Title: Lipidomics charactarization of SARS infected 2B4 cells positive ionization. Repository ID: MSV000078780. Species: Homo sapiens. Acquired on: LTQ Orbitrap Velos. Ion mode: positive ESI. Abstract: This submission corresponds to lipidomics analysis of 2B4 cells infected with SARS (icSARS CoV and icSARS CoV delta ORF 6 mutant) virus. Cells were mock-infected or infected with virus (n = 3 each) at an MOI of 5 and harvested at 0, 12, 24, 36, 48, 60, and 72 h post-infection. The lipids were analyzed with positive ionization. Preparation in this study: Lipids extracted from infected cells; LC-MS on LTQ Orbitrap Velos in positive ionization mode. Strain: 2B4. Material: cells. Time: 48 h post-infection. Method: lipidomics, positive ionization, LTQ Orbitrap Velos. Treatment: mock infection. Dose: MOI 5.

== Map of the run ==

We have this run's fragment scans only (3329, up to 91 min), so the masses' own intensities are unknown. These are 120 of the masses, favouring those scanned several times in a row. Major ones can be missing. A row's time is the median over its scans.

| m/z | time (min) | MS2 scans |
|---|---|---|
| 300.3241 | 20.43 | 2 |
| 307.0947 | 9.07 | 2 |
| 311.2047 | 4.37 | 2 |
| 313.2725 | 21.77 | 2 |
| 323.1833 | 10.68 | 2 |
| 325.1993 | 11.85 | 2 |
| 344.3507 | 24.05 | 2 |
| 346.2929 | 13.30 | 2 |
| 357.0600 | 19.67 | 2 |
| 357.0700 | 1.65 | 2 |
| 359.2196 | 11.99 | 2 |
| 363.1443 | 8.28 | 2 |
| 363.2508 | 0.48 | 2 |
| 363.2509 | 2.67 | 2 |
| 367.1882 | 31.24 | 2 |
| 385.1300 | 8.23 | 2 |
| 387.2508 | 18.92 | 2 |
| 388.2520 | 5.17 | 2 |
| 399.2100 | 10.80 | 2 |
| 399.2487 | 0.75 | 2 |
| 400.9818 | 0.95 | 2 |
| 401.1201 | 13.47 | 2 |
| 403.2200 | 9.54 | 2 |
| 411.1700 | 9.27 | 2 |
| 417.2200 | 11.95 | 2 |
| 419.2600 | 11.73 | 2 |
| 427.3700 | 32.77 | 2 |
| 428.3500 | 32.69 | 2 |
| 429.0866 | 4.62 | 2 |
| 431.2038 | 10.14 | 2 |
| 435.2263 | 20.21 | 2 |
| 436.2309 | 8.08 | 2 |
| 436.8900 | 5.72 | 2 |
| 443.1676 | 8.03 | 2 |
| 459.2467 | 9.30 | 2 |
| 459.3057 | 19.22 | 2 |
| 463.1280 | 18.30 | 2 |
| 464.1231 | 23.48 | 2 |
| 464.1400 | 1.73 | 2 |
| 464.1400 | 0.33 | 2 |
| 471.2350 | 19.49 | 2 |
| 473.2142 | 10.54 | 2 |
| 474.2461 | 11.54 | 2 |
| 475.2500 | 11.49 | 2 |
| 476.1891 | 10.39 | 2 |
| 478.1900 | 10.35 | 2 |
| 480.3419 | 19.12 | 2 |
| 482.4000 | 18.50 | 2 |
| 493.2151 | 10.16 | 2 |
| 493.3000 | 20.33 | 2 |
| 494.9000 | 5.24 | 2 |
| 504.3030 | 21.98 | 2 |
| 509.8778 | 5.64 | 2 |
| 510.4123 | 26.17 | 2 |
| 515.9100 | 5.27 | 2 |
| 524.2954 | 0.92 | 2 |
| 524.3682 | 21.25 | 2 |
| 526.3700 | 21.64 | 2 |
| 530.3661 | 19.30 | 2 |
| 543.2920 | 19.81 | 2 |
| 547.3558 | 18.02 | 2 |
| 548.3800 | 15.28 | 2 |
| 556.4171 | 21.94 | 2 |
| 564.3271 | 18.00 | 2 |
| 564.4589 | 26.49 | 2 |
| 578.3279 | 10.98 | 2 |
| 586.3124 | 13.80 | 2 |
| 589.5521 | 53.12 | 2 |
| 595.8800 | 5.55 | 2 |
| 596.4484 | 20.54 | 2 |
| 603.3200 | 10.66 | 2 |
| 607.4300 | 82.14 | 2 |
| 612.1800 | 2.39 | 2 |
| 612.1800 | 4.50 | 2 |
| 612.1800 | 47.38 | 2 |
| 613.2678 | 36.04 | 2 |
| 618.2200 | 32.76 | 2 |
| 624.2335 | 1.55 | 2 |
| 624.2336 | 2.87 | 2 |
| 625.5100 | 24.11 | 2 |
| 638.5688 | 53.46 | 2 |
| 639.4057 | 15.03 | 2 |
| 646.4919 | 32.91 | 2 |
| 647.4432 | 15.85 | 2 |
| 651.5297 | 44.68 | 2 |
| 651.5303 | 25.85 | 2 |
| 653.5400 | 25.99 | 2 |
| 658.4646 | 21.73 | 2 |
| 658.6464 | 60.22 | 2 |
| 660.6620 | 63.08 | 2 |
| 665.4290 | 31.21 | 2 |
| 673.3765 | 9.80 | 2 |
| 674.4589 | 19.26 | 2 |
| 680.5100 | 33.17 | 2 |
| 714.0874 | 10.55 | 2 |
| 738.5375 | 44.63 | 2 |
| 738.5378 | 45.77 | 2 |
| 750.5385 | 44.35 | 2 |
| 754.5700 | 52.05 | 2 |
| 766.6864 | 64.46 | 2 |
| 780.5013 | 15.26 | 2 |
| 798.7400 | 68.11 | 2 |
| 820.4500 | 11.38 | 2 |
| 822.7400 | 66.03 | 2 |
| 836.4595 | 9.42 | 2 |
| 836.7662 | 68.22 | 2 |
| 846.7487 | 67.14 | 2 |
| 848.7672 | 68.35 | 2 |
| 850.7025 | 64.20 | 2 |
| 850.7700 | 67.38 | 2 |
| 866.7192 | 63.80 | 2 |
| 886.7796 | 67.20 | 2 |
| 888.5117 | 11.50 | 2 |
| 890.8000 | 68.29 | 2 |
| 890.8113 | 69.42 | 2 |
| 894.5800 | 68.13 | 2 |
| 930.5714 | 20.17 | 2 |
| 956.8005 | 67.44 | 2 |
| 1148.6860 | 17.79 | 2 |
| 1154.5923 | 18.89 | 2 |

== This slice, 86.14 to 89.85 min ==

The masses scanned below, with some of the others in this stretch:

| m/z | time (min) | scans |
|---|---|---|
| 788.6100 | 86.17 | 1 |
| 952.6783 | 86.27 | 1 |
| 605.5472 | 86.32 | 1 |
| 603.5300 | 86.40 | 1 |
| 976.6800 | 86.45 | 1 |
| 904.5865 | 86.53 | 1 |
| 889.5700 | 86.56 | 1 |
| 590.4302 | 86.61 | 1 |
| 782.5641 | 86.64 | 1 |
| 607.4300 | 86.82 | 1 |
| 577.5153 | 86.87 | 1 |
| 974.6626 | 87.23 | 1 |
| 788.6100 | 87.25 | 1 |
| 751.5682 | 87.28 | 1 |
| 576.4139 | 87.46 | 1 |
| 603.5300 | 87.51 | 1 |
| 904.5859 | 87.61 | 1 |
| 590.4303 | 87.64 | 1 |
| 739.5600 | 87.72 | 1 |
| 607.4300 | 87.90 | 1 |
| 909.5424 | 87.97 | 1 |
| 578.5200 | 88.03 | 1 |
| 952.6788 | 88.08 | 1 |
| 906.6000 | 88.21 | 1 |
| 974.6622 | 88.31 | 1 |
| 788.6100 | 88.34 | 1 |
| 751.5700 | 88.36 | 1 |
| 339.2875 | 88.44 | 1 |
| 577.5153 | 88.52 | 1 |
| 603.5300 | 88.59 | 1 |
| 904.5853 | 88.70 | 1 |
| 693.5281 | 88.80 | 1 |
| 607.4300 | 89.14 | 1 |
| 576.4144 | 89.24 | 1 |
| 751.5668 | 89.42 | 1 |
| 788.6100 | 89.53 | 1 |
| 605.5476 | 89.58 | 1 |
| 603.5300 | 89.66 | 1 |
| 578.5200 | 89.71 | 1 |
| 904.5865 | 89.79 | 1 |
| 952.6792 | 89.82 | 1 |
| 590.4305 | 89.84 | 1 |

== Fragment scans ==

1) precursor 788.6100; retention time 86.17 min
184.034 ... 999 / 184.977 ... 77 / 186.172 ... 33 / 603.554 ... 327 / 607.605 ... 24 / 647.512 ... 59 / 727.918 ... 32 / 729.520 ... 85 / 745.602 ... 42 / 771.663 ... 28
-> Best ion formula, uncertain: C44H87NO8P+. A better scan would help confirm this.

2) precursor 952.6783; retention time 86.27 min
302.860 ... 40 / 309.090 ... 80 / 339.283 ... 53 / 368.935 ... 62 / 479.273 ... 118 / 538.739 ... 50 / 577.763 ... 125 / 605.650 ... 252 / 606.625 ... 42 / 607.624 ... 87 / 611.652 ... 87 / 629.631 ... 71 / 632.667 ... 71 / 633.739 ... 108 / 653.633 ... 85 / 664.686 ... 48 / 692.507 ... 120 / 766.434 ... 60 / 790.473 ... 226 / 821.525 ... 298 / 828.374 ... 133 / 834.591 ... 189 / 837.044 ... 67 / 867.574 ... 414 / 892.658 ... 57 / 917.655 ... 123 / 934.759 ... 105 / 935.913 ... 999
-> Best ion formula, uncertain: C50H99NO13P+.

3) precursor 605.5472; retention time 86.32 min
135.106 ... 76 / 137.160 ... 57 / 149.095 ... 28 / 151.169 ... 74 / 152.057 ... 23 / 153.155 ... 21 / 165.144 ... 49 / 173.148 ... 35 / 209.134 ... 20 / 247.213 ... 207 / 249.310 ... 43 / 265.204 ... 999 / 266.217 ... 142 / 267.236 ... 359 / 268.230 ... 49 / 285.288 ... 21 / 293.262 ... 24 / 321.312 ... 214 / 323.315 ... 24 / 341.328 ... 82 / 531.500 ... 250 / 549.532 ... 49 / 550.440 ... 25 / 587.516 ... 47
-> Composition C39H73O4+; not identified further. A better scan would help confirm this.

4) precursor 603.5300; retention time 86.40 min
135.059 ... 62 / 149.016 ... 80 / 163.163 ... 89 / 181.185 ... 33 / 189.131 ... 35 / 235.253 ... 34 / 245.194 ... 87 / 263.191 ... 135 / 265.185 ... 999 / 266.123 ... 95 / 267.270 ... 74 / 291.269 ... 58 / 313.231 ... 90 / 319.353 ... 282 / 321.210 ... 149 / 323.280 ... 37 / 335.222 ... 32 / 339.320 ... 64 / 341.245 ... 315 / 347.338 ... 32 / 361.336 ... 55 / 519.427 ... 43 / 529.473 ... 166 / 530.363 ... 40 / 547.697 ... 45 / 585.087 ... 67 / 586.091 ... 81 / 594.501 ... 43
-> Best ion formula, uncertain: C39H71O4+. A better scan would help confirm this. Much of the strong signal is not assigned to this ion.

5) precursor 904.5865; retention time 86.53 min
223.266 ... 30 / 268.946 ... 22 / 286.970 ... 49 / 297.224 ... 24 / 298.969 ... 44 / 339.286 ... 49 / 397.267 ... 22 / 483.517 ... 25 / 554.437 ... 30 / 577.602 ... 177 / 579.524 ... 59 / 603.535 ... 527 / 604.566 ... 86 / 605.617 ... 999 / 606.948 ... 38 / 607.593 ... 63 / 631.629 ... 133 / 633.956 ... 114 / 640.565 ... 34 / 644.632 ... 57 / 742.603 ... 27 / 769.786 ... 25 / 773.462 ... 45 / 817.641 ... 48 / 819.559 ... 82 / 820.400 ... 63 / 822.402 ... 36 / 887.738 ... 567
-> Best ion formula, uncertain: C47H87NO13P+.

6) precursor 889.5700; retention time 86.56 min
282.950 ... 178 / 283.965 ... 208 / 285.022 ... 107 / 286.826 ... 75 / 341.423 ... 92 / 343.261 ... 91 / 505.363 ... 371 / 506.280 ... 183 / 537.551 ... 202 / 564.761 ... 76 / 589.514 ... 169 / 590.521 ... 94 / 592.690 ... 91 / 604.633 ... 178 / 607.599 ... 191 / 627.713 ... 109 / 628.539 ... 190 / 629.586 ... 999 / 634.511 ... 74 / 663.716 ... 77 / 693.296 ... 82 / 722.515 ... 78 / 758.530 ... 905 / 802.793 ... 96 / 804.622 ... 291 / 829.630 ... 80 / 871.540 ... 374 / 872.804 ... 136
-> A weak lead: PI 38:3, C47H85O13P, [M+H]+. This ion alone may not settle the call. Confidence 0.60.
Annotated peaks: m/z 629.586 C42H77O3+; m/z 628.539 C41H72O4+•; m/z 607.599 C40H79O3+; m/z 589.514 C38H69O4+; m/z 505.363 C27H54O6P+; m/z 343.261 C23H35O2+; m/z 285.022 C11H9O9+

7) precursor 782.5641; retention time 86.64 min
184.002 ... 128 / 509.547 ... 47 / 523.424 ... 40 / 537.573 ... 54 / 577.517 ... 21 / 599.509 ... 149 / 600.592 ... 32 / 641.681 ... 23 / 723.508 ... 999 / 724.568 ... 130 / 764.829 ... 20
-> Composition C44H81NO8P+; not identified further. A better scan would help confirm this. Much of the strong signal is not assigned to this ion.

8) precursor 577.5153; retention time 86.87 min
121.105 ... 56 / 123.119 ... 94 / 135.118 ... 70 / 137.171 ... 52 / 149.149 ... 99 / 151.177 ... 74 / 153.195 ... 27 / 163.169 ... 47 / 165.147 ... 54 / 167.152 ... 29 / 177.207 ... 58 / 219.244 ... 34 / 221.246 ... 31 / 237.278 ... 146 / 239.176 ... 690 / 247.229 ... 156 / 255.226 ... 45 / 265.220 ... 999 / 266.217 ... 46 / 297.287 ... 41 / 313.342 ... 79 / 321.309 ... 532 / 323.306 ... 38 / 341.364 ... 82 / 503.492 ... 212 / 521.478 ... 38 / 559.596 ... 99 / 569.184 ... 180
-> Best ion formula, uncertain: C37H69O4+. A better scan would help confirm this.

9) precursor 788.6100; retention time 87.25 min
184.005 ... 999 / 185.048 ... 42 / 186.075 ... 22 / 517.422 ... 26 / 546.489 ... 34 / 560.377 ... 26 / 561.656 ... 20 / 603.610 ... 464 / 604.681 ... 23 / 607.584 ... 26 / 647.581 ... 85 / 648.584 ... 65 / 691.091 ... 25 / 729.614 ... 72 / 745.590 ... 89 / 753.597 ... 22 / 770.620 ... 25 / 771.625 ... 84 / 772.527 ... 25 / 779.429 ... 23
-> Best ion formula, uncertain: C44H87NO8P+. Confidence 0.84. Class: Glycerophospholipids. A better scan would help confirm this.
Annotated peaks: m/z 729.614 C43H86O6P+ (loss of CHNO2)

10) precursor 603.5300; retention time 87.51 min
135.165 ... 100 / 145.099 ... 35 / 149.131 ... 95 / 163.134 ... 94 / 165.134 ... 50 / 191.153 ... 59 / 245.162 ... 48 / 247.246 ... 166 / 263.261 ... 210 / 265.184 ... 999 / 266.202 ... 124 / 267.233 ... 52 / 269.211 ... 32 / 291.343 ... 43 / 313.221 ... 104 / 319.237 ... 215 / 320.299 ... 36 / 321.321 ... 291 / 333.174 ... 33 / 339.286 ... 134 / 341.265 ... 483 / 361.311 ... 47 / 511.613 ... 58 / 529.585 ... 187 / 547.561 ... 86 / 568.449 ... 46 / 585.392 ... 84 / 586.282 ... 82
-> Best ion formula, uncertain: C39H71O4+. Much of the strong signal is not assigned to this ion.

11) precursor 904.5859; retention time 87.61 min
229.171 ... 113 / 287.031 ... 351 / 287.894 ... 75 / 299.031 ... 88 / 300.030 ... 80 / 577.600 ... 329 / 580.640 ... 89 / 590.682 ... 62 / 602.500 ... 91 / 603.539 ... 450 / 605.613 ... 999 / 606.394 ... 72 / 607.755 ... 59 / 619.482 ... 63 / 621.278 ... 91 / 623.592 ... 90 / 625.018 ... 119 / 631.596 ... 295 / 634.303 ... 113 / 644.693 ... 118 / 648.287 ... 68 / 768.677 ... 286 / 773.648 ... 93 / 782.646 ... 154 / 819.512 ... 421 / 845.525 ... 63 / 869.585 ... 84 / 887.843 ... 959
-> Best ion formula, uncertain: C47H87NO13P+.

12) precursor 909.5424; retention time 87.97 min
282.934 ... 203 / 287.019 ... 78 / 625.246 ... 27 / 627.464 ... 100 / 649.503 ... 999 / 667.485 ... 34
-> Probably PI 38:4, C47H83O13P, as [M+Na]+. Confidence 0.74.

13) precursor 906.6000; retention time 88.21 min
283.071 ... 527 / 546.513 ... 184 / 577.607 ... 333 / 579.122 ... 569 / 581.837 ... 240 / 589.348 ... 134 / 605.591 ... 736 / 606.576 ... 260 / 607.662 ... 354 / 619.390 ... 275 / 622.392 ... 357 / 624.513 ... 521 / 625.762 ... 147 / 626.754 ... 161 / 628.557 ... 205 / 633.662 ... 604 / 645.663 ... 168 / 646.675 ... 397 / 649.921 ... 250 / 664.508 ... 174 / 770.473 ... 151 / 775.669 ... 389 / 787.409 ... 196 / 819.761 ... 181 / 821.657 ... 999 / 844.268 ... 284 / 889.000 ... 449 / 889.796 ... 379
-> Best ion formula, uncertain: C47H89NO13P+. This ion alone may not settle the call.

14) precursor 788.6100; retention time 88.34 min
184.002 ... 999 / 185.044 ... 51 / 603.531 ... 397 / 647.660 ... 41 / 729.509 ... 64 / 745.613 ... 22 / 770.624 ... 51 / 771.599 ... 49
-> Best ion formula, uncertain: C44H87NO8P+. A better scan would help confirm this.

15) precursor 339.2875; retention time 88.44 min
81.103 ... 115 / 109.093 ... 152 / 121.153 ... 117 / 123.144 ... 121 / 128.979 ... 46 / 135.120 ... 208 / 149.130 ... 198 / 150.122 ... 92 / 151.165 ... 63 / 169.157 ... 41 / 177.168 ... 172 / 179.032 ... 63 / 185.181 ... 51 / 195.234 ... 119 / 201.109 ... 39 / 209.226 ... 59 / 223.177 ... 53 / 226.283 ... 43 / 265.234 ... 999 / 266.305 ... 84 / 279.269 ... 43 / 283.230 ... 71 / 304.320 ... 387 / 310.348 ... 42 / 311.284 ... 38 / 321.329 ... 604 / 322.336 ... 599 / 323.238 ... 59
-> Composition C21H39O3+; not identified further. A better scan would help confirm this. Much of the strong signal is not assigned to this ion.

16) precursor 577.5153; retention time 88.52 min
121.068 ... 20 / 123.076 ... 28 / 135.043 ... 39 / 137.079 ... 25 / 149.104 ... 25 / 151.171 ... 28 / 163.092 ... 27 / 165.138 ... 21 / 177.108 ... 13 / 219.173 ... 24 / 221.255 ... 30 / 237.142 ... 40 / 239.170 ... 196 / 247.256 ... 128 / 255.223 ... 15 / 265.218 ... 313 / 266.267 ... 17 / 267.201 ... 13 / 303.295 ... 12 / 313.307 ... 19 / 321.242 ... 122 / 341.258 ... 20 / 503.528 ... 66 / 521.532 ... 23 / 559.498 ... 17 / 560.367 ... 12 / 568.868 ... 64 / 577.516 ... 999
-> Composition C37H69O4+; not identified further. A better scan would help confirm this.

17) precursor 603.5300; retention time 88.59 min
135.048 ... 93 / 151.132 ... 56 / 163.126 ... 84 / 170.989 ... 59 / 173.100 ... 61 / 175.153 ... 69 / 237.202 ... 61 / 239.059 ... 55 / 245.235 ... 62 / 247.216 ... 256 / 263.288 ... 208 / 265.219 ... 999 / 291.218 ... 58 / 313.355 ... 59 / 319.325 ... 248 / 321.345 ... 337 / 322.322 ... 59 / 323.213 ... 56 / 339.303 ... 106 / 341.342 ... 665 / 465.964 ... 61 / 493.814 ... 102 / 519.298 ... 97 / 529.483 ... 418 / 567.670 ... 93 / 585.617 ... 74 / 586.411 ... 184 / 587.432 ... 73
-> Composition C39H71O4+; not identified further. A better scan would help confirm this. Much of the strong signal is not assigned to this ion.

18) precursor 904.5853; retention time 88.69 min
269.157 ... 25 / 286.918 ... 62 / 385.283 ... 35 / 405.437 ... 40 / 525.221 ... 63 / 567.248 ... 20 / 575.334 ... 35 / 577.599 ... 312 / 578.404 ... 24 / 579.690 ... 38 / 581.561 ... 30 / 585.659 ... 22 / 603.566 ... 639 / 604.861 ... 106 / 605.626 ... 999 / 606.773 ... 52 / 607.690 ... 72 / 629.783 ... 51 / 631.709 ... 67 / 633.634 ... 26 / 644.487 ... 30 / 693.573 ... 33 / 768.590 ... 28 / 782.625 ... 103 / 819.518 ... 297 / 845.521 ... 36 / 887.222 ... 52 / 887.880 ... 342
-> Best ion formula, uncertain: C47H87NO13P+.

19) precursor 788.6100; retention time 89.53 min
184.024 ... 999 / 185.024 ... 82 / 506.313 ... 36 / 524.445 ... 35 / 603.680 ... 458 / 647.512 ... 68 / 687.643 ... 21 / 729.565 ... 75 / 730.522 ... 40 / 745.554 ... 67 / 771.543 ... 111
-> Best ion formula, uncertain: C44H87NO8P+. A better scan would help confirm this.

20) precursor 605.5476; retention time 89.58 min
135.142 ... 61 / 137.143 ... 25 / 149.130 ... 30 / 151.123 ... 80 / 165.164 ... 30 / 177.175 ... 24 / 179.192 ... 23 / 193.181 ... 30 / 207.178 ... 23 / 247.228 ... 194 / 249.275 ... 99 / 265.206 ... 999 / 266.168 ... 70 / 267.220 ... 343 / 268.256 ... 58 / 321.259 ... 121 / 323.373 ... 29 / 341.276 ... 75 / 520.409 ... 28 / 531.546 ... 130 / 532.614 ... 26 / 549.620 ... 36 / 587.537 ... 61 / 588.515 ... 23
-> Best ion formula, uncertain: C39H73O4+. A better scan would help confirm this.

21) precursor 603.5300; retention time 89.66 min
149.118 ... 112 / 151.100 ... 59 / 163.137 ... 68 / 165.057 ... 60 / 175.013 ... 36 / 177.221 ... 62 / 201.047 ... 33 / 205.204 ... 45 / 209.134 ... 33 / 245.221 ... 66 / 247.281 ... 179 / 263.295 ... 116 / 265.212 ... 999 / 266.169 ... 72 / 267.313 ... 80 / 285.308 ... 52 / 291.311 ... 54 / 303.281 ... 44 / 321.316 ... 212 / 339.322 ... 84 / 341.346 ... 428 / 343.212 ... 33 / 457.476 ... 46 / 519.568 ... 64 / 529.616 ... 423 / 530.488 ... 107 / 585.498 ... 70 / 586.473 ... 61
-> Composition C39H71O4+; not identified further. A better scan would help confirm this. Much of the strong signal is not assigned to this ion.

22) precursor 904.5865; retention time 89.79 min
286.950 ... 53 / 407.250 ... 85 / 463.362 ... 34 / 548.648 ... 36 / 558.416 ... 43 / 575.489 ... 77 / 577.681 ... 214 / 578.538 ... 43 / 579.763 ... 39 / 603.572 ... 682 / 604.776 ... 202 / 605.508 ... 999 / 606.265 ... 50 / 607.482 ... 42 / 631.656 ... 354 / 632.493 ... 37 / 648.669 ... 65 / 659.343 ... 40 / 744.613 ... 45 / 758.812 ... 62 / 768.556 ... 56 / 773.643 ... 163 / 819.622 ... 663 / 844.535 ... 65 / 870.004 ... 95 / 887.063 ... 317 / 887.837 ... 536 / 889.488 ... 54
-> Best ion formula, uncertain: C47H87NO13P+.

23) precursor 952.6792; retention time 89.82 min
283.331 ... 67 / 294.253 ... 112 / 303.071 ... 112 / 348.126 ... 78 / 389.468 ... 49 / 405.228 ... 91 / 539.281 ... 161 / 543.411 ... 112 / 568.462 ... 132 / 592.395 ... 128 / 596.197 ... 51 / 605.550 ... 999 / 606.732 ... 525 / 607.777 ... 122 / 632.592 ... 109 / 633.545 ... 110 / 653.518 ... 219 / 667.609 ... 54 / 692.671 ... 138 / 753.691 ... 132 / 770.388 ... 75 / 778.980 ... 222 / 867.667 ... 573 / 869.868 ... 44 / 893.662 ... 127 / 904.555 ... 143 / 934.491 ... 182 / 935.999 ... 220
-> A weak lead: PI 41:1, C50H95O13P, [M+NH4]+.

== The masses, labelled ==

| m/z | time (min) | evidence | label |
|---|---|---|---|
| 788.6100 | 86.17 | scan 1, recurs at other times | tentatively C44H87NO8P+ (perhaps background, or a peak's tail) |
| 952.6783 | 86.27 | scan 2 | tentatively C50H99NO13P+ |
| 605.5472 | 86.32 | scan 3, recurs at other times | probably C39H73O4+ (perhaps background, or a peak's tail) |
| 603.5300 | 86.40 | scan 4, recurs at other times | tentatively C39H71O4+ (the spectrum may be mixed) (perhaps background, or a peak's tail) |
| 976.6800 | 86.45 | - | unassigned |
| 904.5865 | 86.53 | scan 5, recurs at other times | tentatively C47H87NO13P+ (perhaps background, or a peak's tail) |
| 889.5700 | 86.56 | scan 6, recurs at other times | tentatively PI 38:3, C47H85O13P [M+H]+ (perhaps background, or a peak's tail) |
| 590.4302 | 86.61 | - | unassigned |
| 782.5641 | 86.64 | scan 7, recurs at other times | probably C44H81NO8P+ (the spectrum may be mixed) (perhaps background, or a peak's tail) |
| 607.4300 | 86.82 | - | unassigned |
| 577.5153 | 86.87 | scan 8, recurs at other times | tentatively C37H69O4+ (perhaps background, or a peak's tail) |
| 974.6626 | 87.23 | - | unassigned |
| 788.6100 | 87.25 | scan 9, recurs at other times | tentatively C44H87NO8P+ (perhaps background, or a peak's tail) |
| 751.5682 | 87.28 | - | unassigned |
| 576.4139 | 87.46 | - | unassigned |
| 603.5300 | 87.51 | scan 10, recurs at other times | tentatively C39H71O4+ (the spectrum may be mixed) (perhaps background, or a peak's tail) |
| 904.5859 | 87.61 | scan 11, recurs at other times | tentatively C47H87NO13P+ (perhaps background, or a peak's tail) |
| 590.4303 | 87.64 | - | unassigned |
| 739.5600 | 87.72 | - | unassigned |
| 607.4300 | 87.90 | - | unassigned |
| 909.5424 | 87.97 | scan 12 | likely PI 38:4, C47H83O13P [M+Na]+ |
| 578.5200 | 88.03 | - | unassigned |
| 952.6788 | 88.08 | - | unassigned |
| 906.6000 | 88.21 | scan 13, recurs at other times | tentatively C47H89NO13P+ (perhaps background, or a peak's tail) |
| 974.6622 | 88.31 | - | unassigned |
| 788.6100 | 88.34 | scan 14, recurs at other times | tentatively C44H87NO8P+ (perhaps background, or a peak's tail) |
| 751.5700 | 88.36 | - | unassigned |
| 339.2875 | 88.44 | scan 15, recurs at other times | probably C21H39O3+ (the spectrum may be mixed) (perhaps background, or a peak's tail) |
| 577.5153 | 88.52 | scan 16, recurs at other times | probably C37H69O4+ (perhaps background, or a peak's tail) |
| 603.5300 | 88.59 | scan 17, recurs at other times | probably C39H71O4+ (the spectrum may be mixed) (perhaps background, or a peak's tail) |
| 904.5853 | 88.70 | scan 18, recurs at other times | tentatively C47H87NO13P+ (perhaps background, or a peak's tail) |
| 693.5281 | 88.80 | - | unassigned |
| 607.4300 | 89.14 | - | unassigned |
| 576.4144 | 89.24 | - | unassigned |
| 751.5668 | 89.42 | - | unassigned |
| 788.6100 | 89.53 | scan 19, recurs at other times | tentatively C44H87NO8P+ (perhaps background, or a peak's tail) |
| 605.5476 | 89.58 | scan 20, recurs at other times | tentatively C39H73O4+ (perhaps background, or a peak's tail) |
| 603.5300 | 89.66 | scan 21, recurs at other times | probably C39H71O4+ (the spectrum may be mixed) (perhaps background, or a peak's tail) |
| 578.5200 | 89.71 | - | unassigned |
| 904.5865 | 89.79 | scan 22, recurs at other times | tentatively C47H87NO13P+ (perhaps background, or a peak's tail) |
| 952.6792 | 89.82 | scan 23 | tentatively PI 41:1, C50H95O13P [M+NH4]+ |
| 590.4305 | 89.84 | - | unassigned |